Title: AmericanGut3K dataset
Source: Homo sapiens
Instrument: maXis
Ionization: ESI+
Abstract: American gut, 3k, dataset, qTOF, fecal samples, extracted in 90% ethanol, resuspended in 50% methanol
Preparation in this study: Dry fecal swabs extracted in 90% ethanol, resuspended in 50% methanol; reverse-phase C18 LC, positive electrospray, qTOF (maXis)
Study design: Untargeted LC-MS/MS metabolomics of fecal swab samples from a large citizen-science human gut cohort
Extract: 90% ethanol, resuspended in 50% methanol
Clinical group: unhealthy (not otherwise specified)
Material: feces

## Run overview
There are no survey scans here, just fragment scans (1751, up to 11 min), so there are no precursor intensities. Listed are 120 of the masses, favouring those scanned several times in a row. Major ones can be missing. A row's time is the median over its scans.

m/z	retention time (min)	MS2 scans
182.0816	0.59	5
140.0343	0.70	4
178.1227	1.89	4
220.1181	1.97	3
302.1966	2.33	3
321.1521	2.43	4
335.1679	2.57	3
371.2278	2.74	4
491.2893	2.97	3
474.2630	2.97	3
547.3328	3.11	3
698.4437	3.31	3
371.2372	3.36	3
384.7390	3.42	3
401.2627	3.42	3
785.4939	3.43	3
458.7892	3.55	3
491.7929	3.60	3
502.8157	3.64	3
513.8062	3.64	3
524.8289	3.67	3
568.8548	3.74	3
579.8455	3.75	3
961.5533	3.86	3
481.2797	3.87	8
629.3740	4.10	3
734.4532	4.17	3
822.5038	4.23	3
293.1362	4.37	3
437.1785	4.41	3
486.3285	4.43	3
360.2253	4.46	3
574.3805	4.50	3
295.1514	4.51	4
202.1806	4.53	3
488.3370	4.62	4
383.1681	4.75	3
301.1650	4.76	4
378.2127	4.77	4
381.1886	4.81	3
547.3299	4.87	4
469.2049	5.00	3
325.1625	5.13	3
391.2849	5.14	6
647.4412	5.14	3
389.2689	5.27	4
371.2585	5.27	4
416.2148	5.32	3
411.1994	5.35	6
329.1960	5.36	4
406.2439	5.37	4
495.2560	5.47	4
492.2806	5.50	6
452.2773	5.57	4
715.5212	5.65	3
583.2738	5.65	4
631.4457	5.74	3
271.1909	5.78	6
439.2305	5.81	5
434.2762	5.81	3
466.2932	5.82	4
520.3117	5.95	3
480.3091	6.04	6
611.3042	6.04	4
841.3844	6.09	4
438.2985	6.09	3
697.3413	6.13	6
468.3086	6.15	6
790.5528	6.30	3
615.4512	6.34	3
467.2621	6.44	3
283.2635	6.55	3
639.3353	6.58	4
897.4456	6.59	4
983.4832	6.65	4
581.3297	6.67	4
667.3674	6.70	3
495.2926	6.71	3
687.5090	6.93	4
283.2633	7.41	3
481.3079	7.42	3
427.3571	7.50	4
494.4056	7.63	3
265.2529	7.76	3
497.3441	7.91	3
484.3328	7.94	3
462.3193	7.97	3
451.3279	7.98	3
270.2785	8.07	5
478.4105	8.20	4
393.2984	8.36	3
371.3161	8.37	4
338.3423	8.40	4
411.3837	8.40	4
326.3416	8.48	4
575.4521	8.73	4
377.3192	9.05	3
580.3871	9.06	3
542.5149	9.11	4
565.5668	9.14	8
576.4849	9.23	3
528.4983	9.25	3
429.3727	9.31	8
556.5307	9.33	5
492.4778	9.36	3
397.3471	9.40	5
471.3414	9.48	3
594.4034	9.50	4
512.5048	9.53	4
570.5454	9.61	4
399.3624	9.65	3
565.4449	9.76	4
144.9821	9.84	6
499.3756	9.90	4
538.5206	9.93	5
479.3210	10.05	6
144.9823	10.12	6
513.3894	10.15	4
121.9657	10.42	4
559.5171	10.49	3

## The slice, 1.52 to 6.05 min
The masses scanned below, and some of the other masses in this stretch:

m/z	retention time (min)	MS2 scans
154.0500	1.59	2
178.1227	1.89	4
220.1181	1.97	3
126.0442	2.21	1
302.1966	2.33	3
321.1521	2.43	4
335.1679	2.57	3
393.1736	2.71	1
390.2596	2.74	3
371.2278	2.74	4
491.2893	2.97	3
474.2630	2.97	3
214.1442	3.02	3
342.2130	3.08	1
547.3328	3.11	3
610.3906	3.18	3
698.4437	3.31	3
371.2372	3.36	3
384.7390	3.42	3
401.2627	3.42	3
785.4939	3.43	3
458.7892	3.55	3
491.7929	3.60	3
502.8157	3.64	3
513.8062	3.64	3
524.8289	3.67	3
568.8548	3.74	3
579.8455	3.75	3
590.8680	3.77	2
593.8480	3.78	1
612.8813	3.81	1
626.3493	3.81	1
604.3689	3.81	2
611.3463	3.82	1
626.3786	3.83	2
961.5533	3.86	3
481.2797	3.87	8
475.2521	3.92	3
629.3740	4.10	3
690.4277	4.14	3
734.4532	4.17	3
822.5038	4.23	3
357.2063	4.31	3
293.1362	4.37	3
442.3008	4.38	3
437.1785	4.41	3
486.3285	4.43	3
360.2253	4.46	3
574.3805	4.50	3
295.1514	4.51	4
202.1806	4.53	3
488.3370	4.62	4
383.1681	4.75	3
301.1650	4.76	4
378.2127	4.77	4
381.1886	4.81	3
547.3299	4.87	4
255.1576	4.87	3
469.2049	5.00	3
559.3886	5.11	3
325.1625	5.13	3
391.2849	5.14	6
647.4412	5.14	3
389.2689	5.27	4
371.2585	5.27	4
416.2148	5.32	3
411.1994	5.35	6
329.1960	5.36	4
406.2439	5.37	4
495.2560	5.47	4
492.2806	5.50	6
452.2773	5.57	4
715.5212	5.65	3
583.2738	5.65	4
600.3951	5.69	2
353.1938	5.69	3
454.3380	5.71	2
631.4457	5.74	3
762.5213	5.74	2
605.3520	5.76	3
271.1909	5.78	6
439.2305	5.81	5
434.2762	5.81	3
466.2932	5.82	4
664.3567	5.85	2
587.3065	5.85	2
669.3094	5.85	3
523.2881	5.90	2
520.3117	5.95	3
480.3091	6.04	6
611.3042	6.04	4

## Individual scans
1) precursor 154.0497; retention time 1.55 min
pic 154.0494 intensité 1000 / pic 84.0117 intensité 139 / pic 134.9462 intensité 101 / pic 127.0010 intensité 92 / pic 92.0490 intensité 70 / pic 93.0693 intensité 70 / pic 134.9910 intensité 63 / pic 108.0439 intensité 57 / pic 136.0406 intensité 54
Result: Ion C7H8NO3+, likely [M+H]+ of C7H7NO3; structure open.

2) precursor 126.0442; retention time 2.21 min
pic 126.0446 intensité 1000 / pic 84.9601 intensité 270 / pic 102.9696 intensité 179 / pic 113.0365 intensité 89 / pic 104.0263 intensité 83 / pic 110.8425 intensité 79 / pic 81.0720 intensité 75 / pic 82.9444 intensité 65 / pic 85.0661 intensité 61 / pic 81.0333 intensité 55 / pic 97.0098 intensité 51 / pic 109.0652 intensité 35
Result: Formula: undetermined. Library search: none.

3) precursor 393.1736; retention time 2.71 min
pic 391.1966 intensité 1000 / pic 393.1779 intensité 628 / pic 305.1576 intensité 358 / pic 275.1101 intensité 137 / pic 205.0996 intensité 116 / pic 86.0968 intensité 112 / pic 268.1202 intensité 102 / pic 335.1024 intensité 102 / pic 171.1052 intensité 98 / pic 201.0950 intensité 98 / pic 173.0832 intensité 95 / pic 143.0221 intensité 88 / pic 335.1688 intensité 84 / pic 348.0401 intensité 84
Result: Small ions: 86.0968 C5H12N+. Formula: undetermined. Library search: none.

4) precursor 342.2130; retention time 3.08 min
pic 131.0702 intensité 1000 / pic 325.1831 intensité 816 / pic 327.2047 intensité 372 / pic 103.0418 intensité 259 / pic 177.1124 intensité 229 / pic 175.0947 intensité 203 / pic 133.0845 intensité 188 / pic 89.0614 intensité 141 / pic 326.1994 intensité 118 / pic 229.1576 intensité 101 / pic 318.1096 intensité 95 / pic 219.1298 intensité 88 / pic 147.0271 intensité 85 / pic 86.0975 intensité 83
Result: Small ions: 131.0702 C6H11O3+. Formula: undetermined. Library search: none.

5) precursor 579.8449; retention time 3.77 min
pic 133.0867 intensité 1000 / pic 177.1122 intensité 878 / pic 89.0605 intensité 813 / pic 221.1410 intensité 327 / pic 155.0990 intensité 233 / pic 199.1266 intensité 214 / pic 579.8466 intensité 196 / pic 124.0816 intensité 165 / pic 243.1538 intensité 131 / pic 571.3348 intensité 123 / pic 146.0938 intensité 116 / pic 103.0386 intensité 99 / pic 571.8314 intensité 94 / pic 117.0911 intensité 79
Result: Small ions: 117.0911 C6H13O2+, 103.0386 C4H7O3+. Formula: undetermined. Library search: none.

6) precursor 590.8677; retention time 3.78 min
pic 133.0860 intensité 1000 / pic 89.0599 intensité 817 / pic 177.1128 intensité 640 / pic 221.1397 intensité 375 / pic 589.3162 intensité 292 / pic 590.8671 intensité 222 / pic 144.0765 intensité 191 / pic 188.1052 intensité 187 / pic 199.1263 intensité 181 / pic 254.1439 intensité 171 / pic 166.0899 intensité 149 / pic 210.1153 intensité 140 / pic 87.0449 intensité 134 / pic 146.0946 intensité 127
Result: Small ions: 144.0765 C5H10N3O2+, 89.0599 C4H9O2+. Often a marker: 89.0599 (polyethylene glycol unit); isomers are possible. Formula: undetermined. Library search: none.

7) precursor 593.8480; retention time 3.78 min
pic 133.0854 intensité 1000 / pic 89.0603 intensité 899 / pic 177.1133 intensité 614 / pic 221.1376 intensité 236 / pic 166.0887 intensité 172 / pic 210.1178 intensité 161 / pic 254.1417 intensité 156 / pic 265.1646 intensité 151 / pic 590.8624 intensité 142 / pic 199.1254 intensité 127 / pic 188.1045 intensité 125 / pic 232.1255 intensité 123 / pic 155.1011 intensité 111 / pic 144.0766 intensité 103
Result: Small ions: 144.0766 C5H10N3O2+, 89.0603 C4H9O2+. Often a marker: 89.0603 (polyethylene glycol unit); isomers are possible. Formula: undetermined. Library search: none.

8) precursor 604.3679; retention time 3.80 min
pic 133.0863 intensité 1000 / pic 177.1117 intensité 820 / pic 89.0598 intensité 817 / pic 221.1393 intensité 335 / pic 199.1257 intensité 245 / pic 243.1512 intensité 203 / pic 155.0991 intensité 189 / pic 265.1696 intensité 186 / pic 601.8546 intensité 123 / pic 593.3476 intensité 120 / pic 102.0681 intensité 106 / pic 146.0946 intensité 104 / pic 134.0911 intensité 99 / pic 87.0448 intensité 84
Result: Tentative composition C30H54NO11+. A better scan would help confirm this.
Peaks: 87.0448 C4H7O2+ | 89.0598 C4H9O2+ | 177.1117 C8H17O4+ | 221.1393 C10H21O5+

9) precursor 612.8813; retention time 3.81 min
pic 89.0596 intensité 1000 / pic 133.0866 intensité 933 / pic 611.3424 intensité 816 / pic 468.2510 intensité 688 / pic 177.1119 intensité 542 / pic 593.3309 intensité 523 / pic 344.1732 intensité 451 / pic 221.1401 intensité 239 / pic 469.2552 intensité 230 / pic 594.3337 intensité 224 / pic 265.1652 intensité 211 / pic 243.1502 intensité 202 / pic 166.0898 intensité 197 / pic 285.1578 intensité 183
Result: Small ions: 89.0596 C4H9O2+. Often a marker: 89.0596 (polyethylene glycol unit); isomers are possible. Formula: undetermined. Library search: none.

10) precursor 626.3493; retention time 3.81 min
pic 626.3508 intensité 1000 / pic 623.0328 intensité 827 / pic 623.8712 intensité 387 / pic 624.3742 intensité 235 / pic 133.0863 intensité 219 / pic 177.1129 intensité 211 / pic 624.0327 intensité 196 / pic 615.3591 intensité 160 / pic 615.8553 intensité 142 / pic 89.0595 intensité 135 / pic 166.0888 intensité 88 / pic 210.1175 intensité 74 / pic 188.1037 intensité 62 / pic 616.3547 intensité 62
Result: Tentative composition C30H53NNaO11+. This ion alone may not settle the call. Much of the strong signal is not assigned to this ion.

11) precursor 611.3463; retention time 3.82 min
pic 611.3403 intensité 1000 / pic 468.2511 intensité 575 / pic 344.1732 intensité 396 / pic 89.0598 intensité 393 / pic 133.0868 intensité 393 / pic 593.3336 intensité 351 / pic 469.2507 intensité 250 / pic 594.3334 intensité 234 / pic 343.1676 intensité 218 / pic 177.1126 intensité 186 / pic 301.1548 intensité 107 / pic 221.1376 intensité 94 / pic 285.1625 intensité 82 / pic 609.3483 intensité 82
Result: Small ions: 89.0598 C4H9O2+. Often a marker: 89.0598 (polyethylene glycol unit); isomers are possible. Formula: undetermined. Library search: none.

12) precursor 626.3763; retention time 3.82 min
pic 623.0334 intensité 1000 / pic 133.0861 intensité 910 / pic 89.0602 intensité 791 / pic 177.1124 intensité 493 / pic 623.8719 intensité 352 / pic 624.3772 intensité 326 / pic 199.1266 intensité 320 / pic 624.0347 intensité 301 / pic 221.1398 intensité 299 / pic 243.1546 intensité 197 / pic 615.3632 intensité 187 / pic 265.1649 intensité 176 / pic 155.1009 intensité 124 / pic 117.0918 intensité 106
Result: Small ions: 89.0602 C4H9O2+. Often a marker: 89.0602 (polyethylene glycol unit); isomers are possible. Formula: undetermined. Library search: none.

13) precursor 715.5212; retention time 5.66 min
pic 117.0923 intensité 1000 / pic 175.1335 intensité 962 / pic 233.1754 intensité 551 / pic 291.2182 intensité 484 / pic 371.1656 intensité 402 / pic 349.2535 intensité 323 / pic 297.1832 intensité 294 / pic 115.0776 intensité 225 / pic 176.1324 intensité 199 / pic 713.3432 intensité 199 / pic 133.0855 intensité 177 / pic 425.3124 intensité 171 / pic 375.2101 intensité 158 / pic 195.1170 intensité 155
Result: The ion is C36H75O13+.

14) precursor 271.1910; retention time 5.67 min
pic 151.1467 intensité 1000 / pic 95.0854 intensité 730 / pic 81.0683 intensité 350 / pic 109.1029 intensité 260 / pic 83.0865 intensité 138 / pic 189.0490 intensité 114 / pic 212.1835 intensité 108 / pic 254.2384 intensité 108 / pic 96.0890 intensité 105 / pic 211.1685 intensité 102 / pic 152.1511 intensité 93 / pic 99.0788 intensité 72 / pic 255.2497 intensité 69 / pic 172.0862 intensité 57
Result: The ion is C15H27O4+. A better scan would help confirm this.

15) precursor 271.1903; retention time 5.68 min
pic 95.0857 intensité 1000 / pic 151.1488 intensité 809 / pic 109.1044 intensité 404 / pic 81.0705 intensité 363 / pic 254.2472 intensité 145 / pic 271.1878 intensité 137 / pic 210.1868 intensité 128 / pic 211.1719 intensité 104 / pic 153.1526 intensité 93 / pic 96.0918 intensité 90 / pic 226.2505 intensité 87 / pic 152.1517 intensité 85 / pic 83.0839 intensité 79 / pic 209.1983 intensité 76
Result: The ion is C15H27O4+. A better scan would help confirm this.
Peaks: 81.0705 C6H9+ | 95.0857 C7H11+ | 151.1488 C11H19+ | 271.1878 C15H27O4+ precursor
Structure candidates for C15H26O4 [M+H]+, most likely first: methyl 2-acetyloxy-1-hexylcyclopentane-1-carboxylate, CCCCCCC1(C(=O)OC)CCCC1OC(C)=O (0.10) | CC(=O)OCCC1C(C)(C)CCCC1(C)OC(C)=O (0.06) | COC(=O)CCC1(C)C(C(=O)OC)CCC(C)C1C (0.04) | other (0.80)

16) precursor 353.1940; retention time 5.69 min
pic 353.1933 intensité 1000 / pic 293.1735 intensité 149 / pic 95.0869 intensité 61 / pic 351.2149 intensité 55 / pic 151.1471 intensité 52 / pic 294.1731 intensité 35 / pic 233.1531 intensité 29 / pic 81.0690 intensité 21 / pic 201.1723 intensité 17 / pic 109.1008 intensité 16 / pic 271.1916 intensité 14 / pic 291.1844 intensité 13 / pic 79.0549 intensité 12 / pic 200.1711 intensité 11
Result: The ion is C17H30NaO6+. A better scan would help confirm this.

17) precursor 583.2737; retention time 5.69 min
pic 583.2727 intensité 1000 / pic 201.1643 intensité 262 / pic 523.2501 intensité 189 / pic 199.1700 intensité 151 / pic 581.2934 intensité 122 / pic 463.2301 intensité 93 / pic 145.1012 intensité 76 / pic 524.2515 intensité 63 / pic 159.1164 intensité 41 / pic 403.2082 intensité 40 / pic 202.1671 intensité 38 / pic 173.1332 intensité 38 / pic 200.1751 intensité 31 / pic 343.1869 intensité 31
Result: Tentative composition C27H44NaO12+.
Peaks: 145.1012 C11H13+ | 159.1164 C12H15+ | 173.1332 C13H17+ | 199.1700 C12H23O2+ | 201.1643 C15H21+ | 463.2301 C23H36NaO8+ | 583.2727 C27H44NaO12+ precursor

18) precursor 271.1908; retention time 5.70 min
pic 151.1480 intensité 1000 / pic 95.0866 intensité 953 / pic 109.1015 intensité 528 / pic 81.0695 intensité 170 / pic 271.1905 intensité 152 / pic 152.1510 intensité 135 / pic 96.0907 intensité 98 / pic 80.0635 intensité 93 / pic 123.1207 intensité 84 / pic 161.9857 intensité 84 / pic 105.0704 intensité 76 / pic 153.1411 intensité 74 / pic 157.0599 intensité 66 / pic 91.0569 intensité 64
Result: The ion is C15H27O4+. A better scan would help confirm this.
Peaks: 81.0695 C6H9+ | 95.0866 C7H11+ | 105.0704 C8H9+ | 109.1015 C8H13+ | 151.1480 C11H19+ | 271.1905 C15H27O4+ precursor
Structure candidates for C15H26O4 [M+H]+, most likely first: methyl 2-acetyloxy-1-hexylcyclopentane-1-carboxylate, CCCCCCC1(C(=O)OC)CCCC1OC(C)=O (0.10) | CC(=O)OCCC1C(C)(C)CCCC1(C)OC(C)=O (0.06) | COC(=O)CCC1(C)C(C(=O)OC)CCC(C)C1C (0.04) | other (0.80)

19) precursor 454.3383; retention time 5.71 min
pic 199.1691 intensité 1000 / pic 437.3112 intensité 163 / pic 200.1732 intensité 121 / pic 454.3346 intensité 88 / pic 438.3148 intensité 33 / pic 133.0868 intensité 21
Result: Likely CCCCCCCCCC(=O)OCCOCCOCCOCCOCCOCCO (C22H44O8, [M+NH4]+). Likely class: Fatty Acyls.
Peaks: 199.1691 C12H23O2+ (piece *CCOC(=O)CCCCCCCCC) | 437.3112 C22H45O8+ (NH3 lost) | 454.3346 C22H48NO8+ precursor
Structure candidates for C22H44O8 [M+NH4]+, most likely first: CCCCCCCCCC(=O)OCCOCCOCCOCCOCCOCCO (0.77) | other (0.23)

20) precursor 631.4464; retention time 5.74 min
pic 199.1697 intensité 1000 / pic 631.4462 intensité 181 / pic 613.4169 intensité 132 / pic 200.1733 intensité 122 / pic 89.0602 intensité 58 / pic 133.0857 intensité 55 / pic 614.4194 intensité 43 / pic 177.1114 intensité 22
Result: Small ions: 89.0602 C4H9O2+. Formula candidates: C32H63N4O6S+, score 0.11. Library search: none.

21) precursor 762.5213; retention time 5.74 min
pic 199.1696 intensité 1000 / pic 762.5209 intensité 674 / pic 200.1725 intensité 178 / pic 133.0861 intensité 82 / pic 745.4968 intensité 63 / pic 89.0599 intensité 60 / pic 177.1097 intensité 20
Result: Likely CCCCCCCCCC(=O)OCCOCCOCCOCCOCCOCCOCCOCCOCCOCCOCCOCCOCCO (C36H72O15, [M+NH4]+). Likely class: Fatty Acyls.
Peaks: 89.0599 C4H9O2+ (piece *CCOCCO) | 199.1696 C12H23O2+ (piece *CCOC(=O)CCCCCCCCC) | 745.4968 C36H73O15+ (NH3 lost) | 762.5209 C36H76NO15+ precursor
Structure candidates for C36H72O15 [M+NH4]+, most likely first: CCCCCCCCCC(=O)OCCOCCOCCOCCOCCOCCOCCOCCOCCOCCOCCOCCOCCO (0.73) | other (0.27)

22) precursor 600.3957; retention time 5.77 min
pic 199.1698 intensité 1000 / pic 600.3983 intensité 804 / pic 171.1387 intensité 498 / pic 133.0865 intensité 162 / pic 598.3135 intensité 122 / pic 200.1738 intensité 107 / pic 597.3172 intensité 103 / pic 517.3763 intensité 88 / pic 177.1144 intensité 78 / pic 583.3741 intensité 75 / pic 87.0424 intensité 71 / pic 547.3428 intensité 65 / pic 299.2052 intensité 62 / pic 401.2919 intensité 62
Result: Tentative composition C28H58NO12+.
Peaks: 171.1387 C10H19O2+ | 199.1698 C12H23O2+ | 600.3983 C28H58NO12+ precursor

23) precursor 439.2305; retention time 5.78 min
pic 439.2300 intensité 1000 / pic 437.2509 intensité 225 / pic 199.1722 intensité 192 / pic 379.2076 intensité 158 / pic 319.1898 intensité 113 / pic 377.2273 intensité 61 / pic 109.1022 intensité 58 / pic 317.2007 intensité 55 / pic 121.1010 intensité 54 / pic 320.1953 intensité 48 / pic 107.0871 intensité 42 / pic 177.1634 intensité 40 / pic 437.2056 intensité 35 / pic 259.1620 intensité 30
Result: The ion is C21H36NaO8+. A better scan would help confirm this.

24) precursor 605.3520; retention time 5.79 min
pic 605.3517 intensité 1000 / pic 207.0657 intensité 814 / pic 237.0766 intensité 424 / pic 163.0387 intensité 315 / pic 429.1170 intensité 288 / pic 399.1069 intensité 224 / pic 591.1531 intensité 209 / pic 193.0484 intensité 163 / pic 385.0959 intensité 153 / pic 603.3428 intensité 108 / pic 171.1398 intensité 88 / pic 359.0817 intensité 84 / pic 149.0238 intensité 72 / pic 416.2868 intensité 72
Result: Tentatively CCCCCCCCCC(=O)OCCOCCOCCOCCOCCOCCOCCOCCOCC(=O)O (C28H54O12, [M+Na]+). A better scan would help confirm this.
Peaks: 149.0238 C8H5O3+ | 163.0387 C9H7O3+ | 207.0657 C11H11O4+ | 237.0766 C12H13O5+ | 605.3517 C28H54NaO12+ precursor
Structure candidates for C28H54O12 [M+Na]+, most likely first: CCCCCCCCCC(=O)OCCOCCOCCOCCOCCOCCOCCOCCOCC(=O)O (0.56) | other (0.44)

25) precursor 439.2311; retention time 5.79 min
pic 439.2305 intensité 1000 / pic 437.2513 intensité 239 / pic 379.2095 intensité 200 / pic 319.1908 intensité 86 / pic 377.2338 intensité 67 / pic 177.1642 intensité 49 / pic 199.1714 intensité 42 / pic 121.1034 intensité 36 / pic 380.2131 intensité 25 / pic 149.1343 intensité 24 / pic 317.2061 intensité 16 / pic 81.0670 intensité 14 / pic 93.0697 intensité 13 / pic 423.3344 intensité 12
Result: Tentative composition C21H36NaO8+. A better scan would help confirm this.

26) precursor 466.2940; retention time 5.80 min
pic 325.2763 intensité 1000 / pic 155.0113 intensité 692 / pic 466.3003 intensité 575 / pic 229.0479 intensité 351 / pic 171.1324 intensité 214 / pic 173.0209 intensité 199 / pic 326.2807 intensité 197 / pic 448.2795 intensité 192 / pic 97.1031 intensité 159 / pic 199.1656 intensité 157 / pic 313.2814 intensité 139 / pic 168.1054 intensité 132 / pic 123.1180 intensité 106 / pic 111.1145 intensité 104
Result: Formula: undetermined. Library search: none.

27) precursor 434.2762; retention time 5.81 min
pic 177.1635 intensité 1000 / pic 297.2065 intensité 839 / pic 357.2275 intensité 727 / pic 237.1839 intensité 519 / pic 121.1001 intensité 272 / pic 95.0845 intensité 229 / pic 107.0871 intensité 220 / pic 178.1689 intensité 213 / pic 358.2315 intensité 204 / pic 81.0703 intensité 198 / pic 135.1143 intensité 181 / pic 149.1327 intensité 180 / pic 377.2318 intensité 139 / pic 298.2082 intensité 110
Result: Ion C21H40NO8+, likely [M+NH4]+ of C21H36O8; structure open. A better scan would help confirm this.
Peaks: 81.0703 C6H9+ | 149.1327 C11H17+ | 177.1635 C13H21+ | 297.2065 C17H29O4+ | 357.2275 C19H33O6+ (C2H7NO2 lost)

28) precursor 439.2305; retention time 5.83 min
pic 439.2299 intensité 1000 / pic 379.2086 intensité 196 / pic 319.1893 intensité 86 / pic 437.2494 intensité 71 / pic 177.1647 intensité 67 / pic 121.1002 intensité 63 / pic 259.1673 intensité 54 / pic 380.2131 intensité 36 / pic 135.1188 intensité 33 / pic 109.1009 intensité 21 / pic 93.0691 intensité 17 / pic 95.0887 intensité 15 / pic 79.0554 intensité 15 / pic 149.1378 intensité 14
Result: Elutes with scan 27, and the two masses fit one molecule, C21H36O8, as [M+NH4]+ there and [M+Na]+ here. So this ion is probably C21H36NaO8+.
Peaks: 93.0691 C7H9+ | 109.1009 C8H13+ | 177.1647 C13H21+ | 259.1673 C15H24NaO2+ | 319.1893 C17H28NaO4+ | 379.2086 C19H32NaO6+ (C2H4O2 lost) | 439.2299 C21H36NaO8+ precursor

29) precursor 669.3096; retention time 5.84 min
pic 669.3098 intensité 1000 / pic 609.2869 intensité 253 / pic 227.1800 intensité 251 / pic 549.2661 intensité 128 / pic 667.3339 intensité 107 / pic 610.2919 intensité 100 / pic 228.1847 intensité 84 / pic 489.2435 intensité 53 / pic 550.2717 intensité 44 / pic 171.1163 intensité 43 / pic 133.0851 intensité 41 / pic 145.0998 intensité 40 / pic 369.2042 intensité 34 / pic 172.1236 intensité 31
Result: Tentative composition C31H50NaO14+.
Peaks: 171.1163 C13H15+ | 227.1800 C17H23+ | 369.2042 C21H30NaO4+ | 549.2661 C27H42NaO10+ | 609.2869 C29H46NaO12+ (C2H4O2 lost) | 669.3098 C31H50NaO14+ precursor

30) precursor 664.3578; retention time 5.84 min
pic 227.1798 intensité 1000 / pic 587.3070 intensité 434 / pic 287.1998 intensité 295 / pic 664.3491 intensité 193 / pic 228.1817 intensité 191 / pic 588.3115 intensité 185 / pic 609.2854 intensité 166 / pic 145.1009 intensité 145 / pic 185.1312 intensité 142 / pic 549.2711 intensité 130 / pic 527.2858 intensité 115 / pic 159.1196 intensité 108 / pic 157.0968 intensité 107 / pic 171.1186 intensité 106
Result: Tentative composition C28H58NO14S+. This spectrum alone may not be enough to confirm it.

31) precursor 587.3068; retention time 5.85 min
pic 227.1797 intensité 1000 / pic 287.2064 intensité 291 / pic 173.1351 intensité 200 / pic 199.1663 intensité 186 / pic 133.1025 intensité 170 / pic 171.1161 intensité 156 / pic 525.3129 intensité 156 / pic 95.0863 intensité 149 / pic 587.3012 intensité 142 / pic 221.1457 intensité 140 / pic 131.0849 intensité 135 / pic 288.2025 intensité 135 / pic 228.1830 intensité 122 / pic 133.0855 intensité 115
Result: Tentative composition C29H47O12+. A better scan would help confirm this.

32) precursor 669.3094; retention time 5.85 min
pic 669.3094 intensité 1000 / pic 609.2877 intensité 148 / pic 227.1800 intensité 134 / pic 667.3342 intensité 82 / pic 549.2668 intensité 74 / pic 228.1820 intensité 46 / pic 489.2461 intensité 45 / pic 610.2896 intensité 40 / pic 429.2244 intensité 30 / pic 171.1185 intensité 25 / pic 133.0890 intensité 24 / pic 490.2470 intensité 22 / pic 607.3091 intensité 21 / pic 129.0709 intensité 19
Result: Tentative composition C31H50NaO14+. A better scan would help confirm this.
Peaks: 129.0709 C10H9+ | 227.1800 C17H23+ | 429.2244 C23H34NaO6+ | 489.2461 C25H38NaO8+ | 549.2668 C27H42NaO10+ | 607.3091 C30H48NaO11+ (CH2O3 lost) | 609.2877 C29H46NaO12+ (C2H4O2 lost) | 669.3094 C31H50NaO14+ precursor

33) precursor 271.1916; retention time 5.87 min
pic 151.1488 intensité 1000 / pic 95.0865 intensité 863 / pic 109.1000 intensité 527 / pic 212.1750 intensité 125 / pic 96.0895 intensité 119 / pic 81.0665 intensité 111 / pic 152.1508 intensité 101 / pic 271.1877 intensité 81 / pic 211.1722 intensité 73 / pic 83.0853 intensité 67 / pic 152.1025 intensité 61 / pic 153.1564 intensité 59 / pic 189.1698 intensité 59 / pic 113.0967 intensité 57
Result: Tentative composition C15H27O4+. A better scan would help confirm this.
Peaks: 83.0853 C6H11+ | 95.0865 C7H11+ | 113.0967 C7H13O+ | 151.1488 C11H19+ | 271.1877 C15H27O4+ precursor

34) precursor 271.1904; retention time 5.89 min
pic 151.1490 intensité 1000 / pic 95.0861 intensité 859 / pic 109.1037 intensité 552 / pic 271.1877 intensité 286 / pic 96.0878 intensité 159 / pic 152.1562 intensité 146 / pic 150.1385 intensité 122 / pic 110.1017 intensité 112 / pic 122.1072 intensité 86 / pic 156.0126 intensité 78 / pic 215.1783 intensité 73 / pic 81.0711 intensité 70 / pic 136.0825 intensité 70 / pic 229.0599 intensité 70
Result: Tentative composition C15H27O4+. A better scan would help confirm this.
Peaks: 95.0861 C7H11+ | 151.1490 C11H19+ | 271.1877 C15H27O4+ precursor

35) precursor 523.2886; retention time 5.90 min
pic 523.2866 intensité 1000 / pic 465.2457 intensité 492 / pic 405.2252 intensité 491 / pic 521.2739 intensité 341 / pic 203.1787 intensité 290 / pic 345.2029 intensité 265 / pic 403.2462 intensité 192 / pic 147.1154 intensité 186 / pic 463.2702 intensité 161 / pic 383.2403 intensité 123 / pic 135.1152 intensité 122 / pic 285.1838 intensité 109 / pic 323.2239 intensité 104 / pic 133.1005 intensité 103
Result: Ion C26H44NaO9+, likely [M+Na]+ of C26H44O9; structure open.
Peaks: 203.1787 C15H23+ | 383.2403 C19H36NaO6+ | 403.2462 C22H36NaO5+ | 405.2252 C21H34NaO6+ | 463.2702 C26H39O7+ | 465.2457 C23H38NaO8+ (C3H6O lost) | 523.2866 C26H44NaO9+ precursor

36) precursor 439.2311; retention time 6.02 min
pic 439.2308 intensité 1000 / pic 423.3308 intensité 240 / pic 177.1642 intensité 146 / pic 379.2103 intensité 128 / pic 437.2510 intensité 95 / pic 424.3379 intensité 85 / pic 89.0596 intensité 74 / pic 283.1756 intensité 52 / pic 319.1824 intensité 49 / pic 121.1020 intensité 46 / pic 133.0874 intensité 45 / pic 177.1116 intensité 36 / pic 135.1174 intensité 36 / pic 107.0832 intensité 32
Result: This mass peaks at the same time as that of scan 27, and the two masses fit one molecule, C21H36O8, as [M+NH4]+ there and [M+Na]+ here. So this ion is probably C21H36NaO8+.

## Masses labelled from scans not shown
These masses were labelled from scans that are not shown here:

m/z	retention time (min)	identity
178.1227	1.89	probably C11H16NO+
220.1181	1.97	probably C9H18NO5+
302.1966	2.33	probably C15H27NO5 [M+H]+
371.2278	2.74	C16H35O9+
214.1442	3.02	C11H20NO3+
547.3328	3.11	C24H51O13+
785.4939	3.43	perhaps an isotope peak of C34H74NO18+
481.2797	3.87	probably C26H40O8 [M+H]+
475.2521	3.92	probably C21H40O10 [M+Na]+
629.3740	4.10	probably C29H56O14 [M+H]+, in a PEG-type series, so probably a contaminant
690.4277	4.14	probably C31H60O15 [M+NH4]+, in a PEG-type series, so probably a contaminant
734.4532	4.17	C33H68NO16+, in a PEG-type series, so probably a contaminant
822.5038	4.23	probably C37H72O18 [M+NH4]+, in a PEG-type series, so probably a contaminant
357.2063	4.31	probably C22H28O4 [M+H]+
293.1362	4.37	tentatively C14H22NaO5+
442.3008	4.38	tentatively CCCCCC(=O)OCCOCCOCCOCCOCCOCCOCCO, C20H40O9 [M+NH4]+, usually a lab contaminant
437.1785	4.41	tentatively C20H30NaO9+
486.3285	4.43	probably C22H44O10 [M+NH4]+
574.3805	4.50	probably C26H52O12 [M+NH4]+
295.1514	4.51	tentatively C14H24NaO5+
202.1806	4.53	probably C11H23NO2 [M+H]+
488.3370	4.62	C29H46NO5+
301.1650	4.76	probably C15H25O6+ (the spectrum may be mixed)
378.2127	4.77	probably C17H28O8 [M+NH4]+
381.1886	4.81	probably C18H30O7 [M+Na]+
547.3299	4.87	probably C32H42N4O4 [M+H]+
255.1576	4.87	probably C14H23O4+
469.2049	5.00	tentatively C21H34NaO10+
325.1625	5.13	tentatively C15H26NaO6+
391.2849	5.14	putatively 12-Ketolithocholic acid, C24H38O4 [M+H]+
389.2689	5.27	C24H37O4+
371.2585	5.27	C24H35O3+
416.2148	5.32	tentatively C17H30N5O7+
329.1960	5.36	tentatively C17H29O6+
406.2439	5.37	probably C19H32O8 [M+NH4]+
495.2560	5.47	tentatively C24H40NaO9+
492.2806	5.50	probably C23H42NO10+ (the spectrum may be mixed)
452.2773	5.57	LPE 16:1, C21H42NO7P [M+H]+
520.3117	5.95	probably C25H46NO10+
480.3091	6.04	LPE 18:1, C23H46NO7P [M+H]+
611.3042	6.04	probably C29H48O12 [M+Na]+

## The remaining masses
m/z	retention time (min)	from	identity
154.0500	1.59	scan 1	probably C7H7NO3 [M+H]+
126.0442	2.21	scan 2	unlabelled
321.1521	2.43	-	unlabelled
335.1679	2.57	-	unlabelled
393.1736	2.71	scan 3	unlabelled
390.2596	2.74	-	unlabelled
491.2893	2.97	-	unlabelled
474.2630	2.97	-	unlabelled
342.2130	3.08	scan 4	unlabelled
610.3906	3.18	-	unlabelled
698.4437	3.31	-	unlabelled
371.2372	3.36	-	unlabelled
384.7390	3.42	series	likely an ethoxylated polymer, in a series with steps of C2H4O
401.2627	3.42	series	likely an ethoxylated polymer, in a series with steps of C2H4O
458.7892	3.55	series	likely an ethoxylated polymer, in a series with steps of C2H4O
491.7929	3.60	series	likely an ethoxylated polymer, in a series with steps of C2H4O
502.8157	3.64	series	likely an ethoxylated polymer, in a series with steps of C2H4O
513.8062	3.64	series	likely an ethoxylated polymer, in a series with steps of C2H4O
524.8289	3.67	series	likely an ethoxylated polymer, in a series with steps of C2H4O
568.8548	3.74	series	likely an ethoxylated polymer, in a series with steps of C2H4O
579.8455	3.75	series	likely an ethoxylated polymer, in a series with steps of C2H4O
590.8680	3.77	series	likely an ethoxylated polymer, in a series with steps of C2H4O
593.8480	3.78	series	likely an ethoxylated polymer, in a series with steps of C2H4O
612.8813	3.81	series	likely an ethoxylated polymer, in a series with steps of C2H4O
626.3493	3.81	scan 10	tentatively C30H53NNaO11+ (the spectrum may be mixed)
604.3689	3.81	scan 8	tentatively C30H54NO11+
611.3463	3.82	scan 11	unlabelled
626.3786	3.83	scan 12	unlabelled
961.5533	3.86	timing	probably [2M+H]+ of the molecule that gives 481.2797 (C26H40O8)
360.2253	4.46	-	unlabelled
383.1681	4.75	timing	probably [M+Na]+ of the molecule that gives 378.2127 (C17H28O8)
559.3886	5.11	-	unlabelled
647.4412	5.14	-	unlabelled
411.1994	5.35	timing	probably [M+Na]+ of the molecule that gives 406.2439 (C19H32O8)
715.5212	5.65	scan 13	probably C36H75O13+
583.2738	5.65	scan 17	tentatively C27H44NaO12+
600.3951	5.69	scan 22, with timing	probably [M+NH4]+ of the molecule that gives 605.3520 (C28H54O12), usually a lab contaminant
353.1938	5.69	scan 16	probably C17H30NaO6+
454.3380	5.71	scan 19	likely CCCCCCCCCC(=O)OCCOCCOCCOCCOCCOCCO, C22H44O8 [M+NH4]+, usually a lab contaminant
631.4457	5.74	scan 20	unlabelled
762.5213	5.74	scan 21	likely CCCCCCCCCC(=O)OCCOCCOCCOCCOCCOCCOCCOCCOCCOCCOCCOCCOCCO, C36H72O15 [M+NH4]+, usually a lab contaminant
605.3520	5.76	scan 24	tentatively CCCCCCCCCC(=O)OCCOCCOCCOCCOCCOCCOCCOCCOCC(=O)O, C28H54O12 [M+Na]+, usually a lab contaminant
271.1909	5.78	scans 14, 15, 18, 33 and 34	probably C15H27O4+
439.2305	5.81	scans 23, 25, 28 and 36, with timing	probably [M+Na]+ of the molecule that gives 434.2762 (C21H36O8)
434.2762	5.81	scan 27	probably C21H36O8 [M+NH4]+
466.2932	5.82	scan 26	unlabelled
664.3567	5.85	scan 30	tentatively C28H58NO14S+
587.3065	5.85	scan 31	tentatively C29H47O12+
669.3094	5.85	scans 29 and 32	tentatively C31H50NaO14+
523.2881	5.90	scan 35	probably C26H44O9 [M+Na]+

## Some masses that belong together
- At 3.87 min, 2 masses probably come from one molecule, C26H40O8: 481.2797 [M+H]+ and 961.5533 [2M+H]+.
- At 4.77 min, 2 masses probably come from one molecule, C17H28O8: 378.2127 [M+NH4]+ and 383.1681 [M+Na]+.
- At 5.37 min, 2 masses probably come from one molecule, C19H32O8: 406.2439 [M+NH4]+ and 411.1994 [M+Na]+.
- At 5.76 min, 2 masses probably come from one molecule, tentatively CCCCCCCCCC(=O)OCCOCCOCCOCCOCCOCCOCCOCCOCC(=O)O (C28H54O12), usually a lab contaminant: 605.3520 [M+Na]+ and 600.3951 [M+NH4]+.
- At 5.81 min, 2 masses probably come from one molecule, C21H36O8: 434.2762 [M+NH4]+ and 439.2305 [M+Na]+.